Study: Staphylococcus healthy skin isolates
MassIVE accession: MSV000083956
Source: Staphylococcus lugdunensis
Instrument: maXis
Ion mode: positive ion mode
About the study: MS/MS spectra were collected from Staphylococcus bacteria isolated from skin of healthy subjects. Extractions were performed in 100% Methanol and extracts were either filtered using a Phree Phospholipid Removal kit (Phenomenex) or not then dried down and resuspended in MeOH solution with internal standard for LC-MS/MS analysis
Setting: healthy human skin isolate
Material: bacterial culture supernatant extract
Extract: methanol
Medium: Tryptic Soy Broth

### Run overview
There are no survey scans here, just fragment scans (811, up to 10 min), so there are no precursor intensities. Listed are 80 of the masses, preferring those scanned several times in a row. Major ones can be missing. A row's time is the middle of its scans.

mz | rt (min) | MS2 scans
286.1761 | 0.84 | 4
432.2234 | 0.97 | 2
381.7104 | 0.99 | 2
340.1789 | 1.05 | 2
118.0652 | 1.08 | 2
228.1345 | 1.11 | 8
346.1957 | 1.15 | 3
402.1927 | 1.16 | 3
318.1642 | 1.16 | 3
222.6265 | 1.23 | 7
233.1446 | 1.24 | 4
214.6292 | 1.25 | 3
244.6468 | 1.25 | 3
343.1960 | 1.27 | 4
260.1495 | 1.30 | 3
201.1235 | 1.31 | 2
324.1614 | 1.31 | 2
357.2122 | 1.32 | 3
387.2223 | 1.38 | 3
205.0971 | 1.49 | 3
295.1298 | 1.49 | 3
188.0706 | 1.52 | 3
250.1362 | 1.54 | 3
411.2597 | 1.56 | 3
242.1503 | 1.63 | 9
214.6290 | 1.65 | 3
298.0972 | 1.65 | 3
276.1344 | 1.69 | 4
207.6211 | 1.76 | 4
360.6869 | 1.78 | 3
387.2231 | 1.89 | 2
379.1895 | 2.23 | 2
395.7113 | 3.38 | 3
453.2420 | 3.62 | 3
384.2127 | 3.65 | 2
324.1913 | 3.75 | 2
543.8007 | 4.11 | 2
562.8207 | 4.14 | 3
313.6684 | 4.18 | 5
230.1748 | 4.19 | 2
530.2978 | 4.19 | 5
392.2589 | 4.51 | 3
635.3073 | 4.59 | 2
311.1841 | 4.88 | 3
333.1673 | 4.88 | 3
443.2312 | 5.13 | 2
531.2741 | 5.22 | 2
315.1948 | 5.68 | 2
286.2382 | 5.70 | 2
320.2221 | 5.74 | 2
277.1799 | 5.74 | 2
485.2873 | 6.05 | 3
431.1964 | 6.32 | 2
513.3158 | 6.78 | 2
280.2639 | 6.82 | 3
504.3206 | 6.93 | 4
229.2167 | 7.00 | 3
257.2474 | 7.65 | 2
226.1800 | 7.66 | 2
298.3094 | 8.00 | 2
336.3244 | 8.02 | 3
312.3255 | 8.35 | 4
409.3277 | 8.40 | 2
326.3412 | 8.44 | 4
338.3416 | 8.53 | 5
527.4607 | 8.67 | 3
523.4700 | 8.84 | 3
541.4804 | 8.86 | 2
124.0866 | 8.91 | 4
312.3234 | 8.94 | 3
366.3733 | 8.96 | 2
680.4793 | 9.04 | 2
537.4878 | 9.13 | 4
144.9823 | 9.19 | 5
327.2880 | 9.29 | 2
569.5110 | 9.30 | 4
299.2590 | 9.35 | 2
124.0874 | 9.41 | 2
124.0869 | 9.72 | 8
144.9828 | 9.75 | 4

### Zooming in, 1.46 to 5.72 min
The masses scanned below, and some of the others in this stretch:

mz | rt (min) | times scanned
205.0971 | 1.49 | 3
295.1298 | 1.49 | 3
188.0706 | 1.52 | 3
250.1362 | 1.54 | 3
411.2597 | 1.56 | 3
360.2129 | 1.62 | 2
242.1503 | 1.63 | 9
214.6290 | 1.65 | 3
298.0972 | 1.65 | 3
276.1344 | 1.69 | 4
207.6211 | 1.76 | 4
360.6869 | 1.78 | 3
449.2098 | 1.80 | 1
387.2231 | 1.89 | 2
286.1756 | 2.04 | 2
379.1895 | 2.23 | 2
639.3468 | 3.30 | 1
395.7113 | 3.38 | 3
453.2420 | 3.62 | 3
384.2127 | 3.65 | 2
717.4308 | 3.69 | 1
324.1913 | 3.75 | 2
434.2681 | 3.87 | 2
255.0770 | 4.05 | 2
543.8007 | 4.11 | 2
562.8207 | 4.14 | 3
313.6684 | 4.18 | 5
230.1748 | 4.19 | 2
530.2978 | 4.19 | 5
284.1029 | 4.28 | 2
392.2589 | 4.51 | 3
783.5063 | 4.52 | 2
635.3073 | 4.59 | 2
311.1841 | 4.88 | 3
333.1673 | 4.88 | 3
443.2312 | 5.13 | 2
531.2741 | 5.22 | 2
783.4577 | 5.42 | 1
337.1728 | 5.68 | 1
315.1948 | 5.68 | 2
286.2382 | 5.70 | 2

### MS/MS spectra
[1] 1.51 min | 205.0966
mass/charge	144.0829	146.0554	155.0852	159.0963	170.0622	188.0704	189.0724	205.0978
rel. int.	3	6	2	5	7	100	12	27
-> Neutral formula C11H12N2O2 ([M+H]+); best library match Tryptophan, SMILES NC(Cc1c[nH]c2ccccc12)C(=O)O. The isomer O=C(O)CNCc1c[nH]c2ccccc12 fits about as well. Class: Organoheterocyclic compounds > Indoles and derivatives.
Assigned peaks:
m/z 188.0704 C11H10NO2+ (NH3 lost)
m/z 205.0978 precursor

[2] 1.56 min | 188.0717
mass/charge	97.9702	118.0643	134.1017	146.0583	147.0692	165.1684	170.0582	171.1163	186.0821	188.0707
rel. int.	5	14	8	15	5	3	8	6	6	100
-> Comes out with scan 1, and the two masses fit one molecule, C11H12N2O2, as [M+H]+ there and [M+H-NH3]+ here. That would make the ion C11H10NO2+.
Assigned peaks:
m/z 118.0643 C8H8N+ (C3H2O2 lost)
m/z 146.0583 C9H8NO+ (C2H2O lost)
m/z 170.0582 C11H8NO+ (H2O lost)
m/z 188.0707 precursor

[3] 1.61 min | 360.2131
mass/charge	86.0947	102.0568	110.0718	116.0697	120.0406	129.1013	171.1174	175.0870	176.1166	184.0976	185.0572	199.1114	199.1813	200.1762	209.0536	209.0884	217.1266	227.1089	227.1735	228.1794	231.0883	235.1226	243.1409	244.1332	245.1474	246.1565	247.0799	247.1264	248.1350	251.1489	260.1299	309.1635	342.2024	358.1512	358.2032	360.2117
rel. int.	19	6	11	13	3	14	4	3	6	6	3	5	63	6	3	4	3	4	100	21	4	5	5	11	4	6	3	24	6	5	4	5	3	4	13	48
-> Likely formula C16H29N3O6 ([M+H]+, ion C16H30N3O6+). (p = 0.94).
Chance of each structure for C16H29N3O6 [M+H]+:
Leu-Leu-Asp, CC(C)CC(N)C(=O)NC(CC(C)C)C(=O)NC(CC(=O)O)C(=O)O (0.11)
Ile-Ile-Asp, CCC(C)C(N)C(=O)NC(C(=O)NC(CC(=O)O)C(=O)O)C(C)CC (0.10)
Leu-Ile-Asp, CCC(C)C(NC(=O)C(N)CC(C)C)C(=O)NC(CC(=O)O)C(=O)O (0.10)
Ile-Leu-Asp, CCC(C)C(N)C(=O)NC(CC(C)C)C(=O)NC(CC(=O)O)C(=O)O (0.10)
other (0.59)
Assigned peaks:
m/z 86.0947 C5H12N+
m/z 110.0718 C5H8N3+
m/z 116.0697 C5H10NO2+
m/z 129.1013 C6H13N2O+
m/z 176.1166 C10H14N3+
m/z 184.0976 C9H14NO3+
m/z 199.1114 C14H15O+
m/z 199.1813 C11H23N2O+
m/z 200.1762 C10H22N3O+
m/z 227.1089 C15H15O2+
m/z 227.1735 C12H23N2O2+
m/z 244.1332 C15H18NO2+
m/z 247.1264 C10H19N2O5+
m/z 251.1489 C11H23O6+
m/z 360.2117 precursor

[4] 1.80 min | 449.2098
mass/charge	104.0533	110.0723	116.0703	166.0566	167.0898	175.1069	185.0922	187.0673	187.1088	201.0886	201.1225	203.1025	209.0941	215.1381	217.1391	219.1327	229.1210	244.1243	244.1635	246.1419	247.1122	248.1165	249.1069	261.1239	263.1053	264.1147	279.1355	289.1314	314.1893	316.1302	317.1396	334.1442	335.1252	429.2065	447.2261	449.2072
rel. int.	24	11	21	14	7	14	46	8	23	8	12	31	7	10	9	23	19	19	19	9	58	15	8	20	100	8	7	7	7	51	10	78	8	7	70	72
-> [M+H]+ of C18H32N4O7S; a weak lead is CSCCC(NC(=O)C(NC(=O)C(N)C(C)O)C(C)O)C(=O)N1CCCC1C(=O)O or something close to it. (p = 0.51).
Chance of each structure for C18H32N4O7S [M+H]+:
CSCCC(NC(=O)C(NC(=O)C(N)C(C)O)C(C)O)C(=O)N1CCCC1C(=O)O (0.38)
other (0.62)
Assigned peaks:
m/z 104.0533 C4H10NS+
m/z 116.0703 C5H10NO2+
m/z 175.1069 C7H15N2O3+
m/z 185.0922 C8H13N2O3+
m/z 187.1088 C8H15N2O3+
m/z 201.1225 C9H17N2O3+
m/z 203.1025 C8H15N2O4+
m/z 215.1381 C10H19N2O3+
m/z 217.1391 C10H21N2OS+
m/z 219.1327 C9H19N2O4+
m/z 229.1210 C15H17O2+
m/z 244.1635 C11H22N3O3+
m/z 246.1419 C10H20N3O4+
m/z 249.1069 C9H17N2O6+
m/z 261.1239 C11H21N2O3S+
m/z 263.1053 C10H19N2O4S+
m/z 289.1314 C11H21N4O3S+
m/z 334.1442 C13H24N3O5S+
m/z 335.1252 C13H23N2O6S+
m/z 449.2072 precursor

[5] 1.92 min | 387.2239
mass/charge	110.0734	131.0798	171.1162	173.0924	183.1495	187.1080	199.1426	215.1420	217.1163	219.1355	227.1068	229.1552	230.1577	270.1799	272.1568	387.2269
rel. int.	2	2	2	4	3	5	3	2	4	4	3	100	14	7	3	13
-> Likely formula C17H30N4O6 ([M+H]+, ion C17H31N4O6+). (p = 0.96). Likely class: Polypeptides.
Assigned peaks:
m/z 173.0924 C7H13N2O3+
m/z 187.1080 C8H15N2O3+
m/z 217.1163 C9H17N2O4+
m/z 229.1552 C11H21N2O3+
m/z 270.1799 C13H24N3O3+
m/z 387.2269 precursor

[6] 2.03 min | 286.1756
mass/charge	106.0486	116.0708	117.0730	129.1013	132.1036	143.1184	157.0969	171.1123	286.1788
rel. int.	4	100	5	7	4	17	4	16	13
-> Likely formula C13H23N3O4 ([M+H]+, ion C13H24N3O4+). (p = 0.96).
Chance of each structure for C13H23N3O4 [M+H]+:
Ala-Val-Pro, CC(N)C(=O)NC(C(=O)N1CCCC1C(=O)O)C(C)C (0.05)
CC(C)CC(N)C(=O)NCC(=O)N1CCCC1C(=O)O (0.05)
Gly-Leu-Pro, CC(C)CC(NC(=O)CN)C(=O)N1CCCC1C(=O)O (0.04)
other (0.86)
Assigned peaks:
m/z 116.0708 C5H10NO2+
m/z 129.1013 C6H13N2O+
m/z 132.1036 C6H14NO2+
m/z 143.1184 C7H15N2O+
m/z 157.0969 C7H13N2O2+
m/z 171.1123 C8H15N2O2+
m/z 286.1788 precursor

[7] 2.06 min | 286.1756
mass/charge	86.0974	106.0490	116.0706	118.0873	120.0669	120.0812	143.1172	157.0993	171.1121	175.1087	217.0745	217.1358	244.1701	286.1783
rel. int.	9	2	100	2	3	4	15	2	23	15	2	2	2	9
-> Likely formula C13H23N3O4 ([M+H]+, ion C13H24N3O4+). (p = 0.94).
Chance of each structure for C13H23N3O4 [M+H]+:
Ala-Val-Pro, CC(N)C(=O)NC(C(=O)N1CCCC1C(=O)O)C(C)C (0.05)
CC(C)CC(N)C(=O)NCC(=O)N1CCCC1C(=O)O (0.05)
Gly-Leu-Pro, CC(C)CC(NC(=O)CN)C(=O)N1CCCC1C(=O)O (0.04)
other (0.86)
Assigned peaks:
m/z 86.0974 C5H12N+
m/z 116.0706 C5H10NO2+
m/z 143.1172 C7H15N2O+
m/z 171.1121 C8H15N2O2+
m/z 175.1087 C7H15N2O3+
m/z 286.1783 precursor

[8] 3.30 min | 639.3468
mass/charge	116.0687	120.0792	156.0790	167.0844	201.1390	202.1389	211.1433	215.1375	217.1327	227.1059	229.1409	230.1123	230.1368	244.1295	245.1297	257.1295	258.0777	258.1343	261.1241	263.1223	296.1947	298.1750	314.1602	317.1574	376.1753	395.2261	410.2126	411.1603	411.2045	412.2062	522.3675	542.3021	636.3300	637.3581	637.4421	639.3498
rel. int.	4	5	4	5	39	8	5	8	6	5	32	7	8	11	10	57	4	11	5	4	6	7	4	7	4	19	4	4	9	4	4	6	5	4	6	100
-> Likely formula C33H46N6O7 ([M+H]+, ion C33H47N6O7+). A better scan would help confirm this. (p = 0.74).
Assigned peaks:
m/z 120.0792 C8H10N+
m/z 156.0790 C11H10N+
m/z 167.0844 C13H11+
m/z 201.1390 C13H17N2+
m/z 211.1433 C11H19N2O2+
m/z 215.1375 C10H19N2O3+
m/z 217.1327 C13H17N2O+
m/z 230.1123 C9H16N3O4+
m/z 230.1368 C11H20NO4+
m/z 244.1295 C10H18N3O4+
m/z 410.2126 C21H32NO7+
m/z 411.1603 C16H23N6O7+
m/z 411.2045 C22H27N4O4+
m/z 542.3021 C28H40N5O6+ (C5H7NO lost)
m/z 639.3498 precursor

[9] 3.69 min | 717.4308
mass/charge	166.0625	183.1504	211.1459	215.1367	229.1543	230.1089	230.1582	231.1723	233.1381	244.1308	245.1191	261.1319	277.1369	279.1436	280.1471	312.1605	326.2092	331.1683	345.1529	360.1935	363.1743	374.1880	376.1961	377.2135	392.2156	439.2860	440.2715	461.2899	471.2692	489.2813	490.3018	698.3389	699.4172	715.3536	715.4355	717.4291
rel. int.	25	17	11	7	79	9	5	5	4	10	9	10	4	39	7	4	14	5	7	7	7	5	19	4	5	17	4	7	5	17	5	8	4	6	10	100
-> Formula candidates: C39H61N2O10+ 0.13. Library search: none.

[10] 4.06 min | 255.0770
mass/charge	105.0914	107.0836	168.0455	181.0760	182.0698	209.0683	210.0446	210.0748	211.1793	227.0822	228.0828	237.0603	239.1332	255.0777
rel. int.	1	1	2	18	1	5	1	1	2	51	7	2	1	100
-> Likely formula C14H10N2O3 ([M+H]+, ion C14H11N2O3+). (p = 0.97).
Chance of each structure for C14H10N2O3 [M+H]+:
9H-Pyrido(3,4-b)indole-3-carboxylic acid, 1-acetyl-, CC(=O)c1nc(C(=O)O)cc2c1[nH]c1ccccc12 (0.15)
O=C(O)c1cc2c([nH]c3ccccc32)c(C=CO)n1 (in silico) (0.10)
other (0.75)
Assigned peaks:
m/z 181.0760 C12H9N2+ (C2H2O3 lost)
m/z 209.0683 C13H9N2O+ (CH2O2 lost)
m/z 227.0822 C13H11N2O2+ (CO lost)
m/z 255.0777 precursor

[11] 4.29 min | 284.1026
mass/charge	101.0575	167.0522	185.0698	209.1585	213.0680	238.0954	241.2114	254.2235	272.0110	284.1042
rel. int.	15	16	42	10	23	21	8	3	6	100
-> Likely formula C15H13N3O3 ([M+H]+, ion C15H14N3O3+). (p = 0.94).
Chance of each structure for C15H13N3O3 [M+H]+:
2-(9H-pyrido[3,4-b]indole-3-carbonylamino)propanoic acid, CC(NC(=O)c1cc2c(cn1)[nH]c1ccccc12)C(=O)O (0.29)
CC(NC(=O)c1nccc2c1[nH]c1ccccc12)C(=O)O (in silico) (0.15)
other (0.56)
Assigned peaks:
m/z 185.0698 C11H9N2O+ (C4H5NO2 lost)
m/z 213.0680 C12H9N2O2+ (C3H5NO lost)
m/z 238.0954 C14H12N3O+ (CH2O2 lost)
m/z 284.1042 precursor

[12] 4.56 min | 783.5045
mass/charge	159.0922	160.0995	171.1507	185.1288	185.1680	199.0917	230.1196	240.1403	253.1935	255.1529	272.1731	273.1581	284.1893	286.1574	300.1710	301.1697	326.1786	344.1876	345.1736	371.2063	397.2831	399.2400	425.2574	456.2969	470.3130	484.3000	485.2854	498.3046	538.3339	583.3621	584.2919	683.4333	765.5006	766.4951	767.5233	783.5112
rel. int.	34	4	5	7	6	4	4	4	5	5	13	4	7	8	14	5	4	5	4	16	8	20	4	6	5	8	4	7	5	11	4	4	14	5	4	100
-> Precursor loses H2O to 765.5006. Low-mass fragments fit 171.1507 C9H19N2O+. No confident formula. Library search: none.

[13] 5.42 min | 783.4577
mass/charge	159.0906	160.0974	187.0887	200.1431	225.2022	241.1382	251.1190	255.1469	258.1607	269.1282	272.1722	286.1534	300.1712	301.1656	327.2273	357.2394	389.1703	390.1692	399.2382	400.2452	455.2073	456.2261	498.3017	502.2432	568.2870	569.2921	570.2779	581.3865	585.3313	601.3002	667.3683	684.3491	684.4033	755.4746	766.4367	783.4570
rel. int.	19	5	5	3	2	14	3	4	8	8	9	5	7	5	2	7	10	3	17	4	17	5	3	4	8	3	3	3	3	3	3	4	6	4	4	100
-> Likely formula C40H62N8O6S ([M+H]+, ion C40H63N8O6S+). (p = 0.75).
Chance of each structure for C40H62N8O6S [M+H]+:
Lugdunin, CC(C)CC1NC(=O)C(Cc2c[nH]c3ccccc23)NC(=O)C(C(C)C)NC(=O)C2CSC(N2)C(C(C)C)NC(=O)C(C(C)C)NC(=O)C(C(C)C)NC1=O (0.38)
CCC(C)C1NC(=O)C(Cc2c[nH]c3ccccc23)NC(=O)C(C(C)C)NC(=O)C2CSC(N2)C(C(C)C)NC(=O)C(C(C)C)NC(=O)C(C(C)C)NC1=O (0.08)
CC(C)CC1NC(=O)C(C(C)C)NC(=O)C(C(C)C)NC(=O)C(C(C)C)NC(=O)C2CSC(N2)C(C(C)C)NC(=O)C(Cc2c[nH]c3ccccc23)NC1=O (0.06)
CCCC1NC(=O)C2CSC(N2)C(C(C)C)NC(=O)C(C(C)C)NC(=O)C(C(C)C)NC(=O)C(CC(C)C)NC(=O)C(Cc2c[nH]c3ccccc23)NC1=O (0.04)
other (0.44)
Assigned peaks:
m/z 159.0906 C10H11N2+
m/z 160.0974 C7H14NO3+
m/z 187.0887 C8H15N2OS+
m/z 200.1431 C14H18N+
m/z 570.2779 C29H40N5O5S+
m/z 684.3491 C34H50N7O6S+ (C6H13N lost)
m/z 766.4367 C40H60N7O6S+ (NH3 lost)
m/z 783.4570 precursor

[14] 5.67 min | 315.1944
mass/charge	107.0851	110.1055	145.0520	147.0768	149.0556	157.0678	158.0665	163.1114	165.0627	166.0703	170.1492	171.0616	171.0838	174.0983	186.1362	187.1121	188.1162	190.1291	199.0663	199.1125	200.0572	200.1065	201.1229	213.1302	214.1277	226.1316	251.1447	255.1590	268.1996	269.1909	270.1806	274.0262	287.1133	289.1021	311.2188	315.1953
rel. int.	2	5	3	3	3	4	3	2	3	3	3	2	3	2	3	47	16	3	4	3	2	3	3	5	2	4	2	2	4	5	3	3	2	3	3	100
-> Tentatively CC(C)c1ccc2c(c1)C(=O)CC1C(C)(C(=O)O)CCCC21C (C20H26O3, [M+H]+). (p = 0.52). Likely class: Prenol lipids.
Chance of each structure for C20H26O3 [M+H]+:
CC(C)c1ccc2c(c1)C(=O)CC1C(C)(C(=O)O)CCCC21C (0.52)
other (0.48)
Assigned peaks:
m/z 107.0851 C8H11+
m/z 163.1114 C11H15O+
m/z 187.1121 C13H15O+
m/z 199.1125 C14H15O+
m/z 251.1447 C18H19O+
m/z 269.1909 C19H25O+ (CH2O2 lost)
m/z 315.1953 precursor

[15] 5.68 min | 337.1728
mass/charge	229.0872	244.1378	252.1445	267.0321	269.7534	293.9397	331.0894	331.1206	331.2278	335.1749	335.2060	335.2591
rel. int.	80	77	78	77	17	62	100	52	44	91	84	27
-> Ion formula C20H26NaO3+; adduct and structure open. This ion alone may not settle the call.

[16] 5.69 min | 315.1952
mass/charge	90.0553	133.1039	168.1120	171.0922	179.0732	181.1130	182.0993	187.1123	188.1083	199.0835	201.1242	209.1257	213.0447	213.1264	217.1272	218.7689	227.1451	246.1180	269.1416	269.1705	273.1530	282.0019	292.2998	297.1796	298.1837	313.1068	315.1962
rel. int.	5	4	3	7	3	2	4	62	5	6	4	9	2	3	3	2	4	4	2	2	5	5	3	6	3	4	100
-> Likely formula C20H26O3 ([M+H]+, ion C20H27O3+). (p = 0.94).
Chance of each structure for C20H26O3 [M+H]+:
CC(C)c1ccc2c(c1)C(=O)CC1C(C)(C(=O)O)CCCC21C (0.31)
CCc1c(C)ccc2c1C(=O)CC1C(C)(C(=O)O)CCCC21C (0.04)
other (0.65)
Assigned peaks:
m/z 187.1123 C13H15O+
m/z 213.1264 C15H17O+
m/z 227.1451 C16H19O+ (C4H8O2 lost)
m/z 315.1962 precursor

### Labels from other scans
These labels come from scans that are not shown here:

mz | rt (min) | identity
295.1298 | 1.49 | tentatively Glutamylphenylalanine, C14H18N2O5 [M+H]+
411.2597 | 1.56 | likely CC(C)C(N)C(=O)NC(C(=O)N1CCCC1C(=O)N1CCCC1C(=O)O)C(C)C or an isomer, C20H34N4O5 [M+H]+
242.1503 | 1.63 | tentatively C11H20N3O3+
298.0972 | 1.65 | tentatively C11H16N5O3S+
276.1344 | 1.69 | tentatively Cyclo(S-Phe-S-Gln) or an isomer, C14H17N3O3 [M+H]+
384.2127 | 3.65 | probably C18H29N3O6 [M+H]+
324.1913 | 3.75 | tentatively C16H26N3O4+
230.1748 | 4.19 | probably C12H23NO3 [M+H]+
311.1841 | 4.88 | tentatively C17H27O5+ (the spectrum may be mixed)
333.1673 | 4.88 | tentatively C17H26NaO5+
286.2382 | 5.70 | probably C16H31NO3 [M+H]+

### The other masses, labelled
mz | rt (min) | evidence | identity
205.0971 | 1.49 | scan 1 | putatively Tryptophan or an isomer, C11H12N2O2 [M+H]+
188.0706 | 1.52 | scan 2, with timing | probably [M+H-NH3]+ of the molecule that gives 205.0971 (putatively Tryptophan or an isomer)
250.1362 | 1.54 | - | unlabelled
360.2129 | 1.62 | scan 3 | probably C16H29N3O6 [M+H]+
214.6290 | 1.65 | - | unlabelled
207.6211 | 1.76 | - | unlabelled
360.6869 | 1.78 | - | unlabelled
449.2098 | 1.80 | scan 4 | tentatively CSCCC(NC(=O)C(NC(=O)C(N)C(C)O)C(C)O)C(=O)N1CCCC1C(=O)O or an isomer, C18H32N4O7S [M+H]+
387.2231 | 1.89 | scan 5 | probably C17H30N4O6 [M+H]+
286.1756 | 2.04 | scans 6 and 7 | probably C13H23N3O4 [M+H]+
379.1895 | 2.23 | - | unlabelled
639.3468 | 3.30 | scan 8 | probably C33H46N6O7 [M+H]+
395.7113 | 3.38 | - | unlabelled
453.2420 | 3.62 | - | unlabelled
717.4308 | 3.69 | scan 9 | unlabelled
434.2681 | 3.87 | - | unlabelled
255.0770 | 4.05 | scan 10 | probably C14H10N2O3 [M+H]+
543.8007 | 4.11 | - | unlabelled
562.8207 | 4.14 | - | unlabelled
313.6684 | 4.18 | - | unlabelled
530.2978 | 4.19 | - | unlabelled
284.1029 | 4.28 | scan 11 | probably C15H13N3O3 [M+H]+
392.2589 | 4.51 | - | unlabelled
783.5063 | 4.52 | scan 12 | unlabelled
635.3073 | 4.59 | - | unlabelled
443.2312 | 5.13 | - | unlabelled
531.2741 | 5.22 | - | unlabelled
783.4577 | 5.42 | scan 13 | probably C40H62N8O6S [M+H]+
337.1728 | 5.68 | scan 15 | probably C20H26NaO3+
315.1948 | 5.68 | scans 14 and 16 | tentatively CC(C)c1ccc2c(c1)C(=O)CC1C(C)(C(=O)O)CCCC21C, C20H26O3 [M+H]+

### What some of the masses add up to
- At 1.49 min, 2 masses probably come from one molecule, putatively Tryptophan or an isomer (C11H12N2O2): 205.0971 [M+H]+ and 188.0706 [M+H-NH3]+.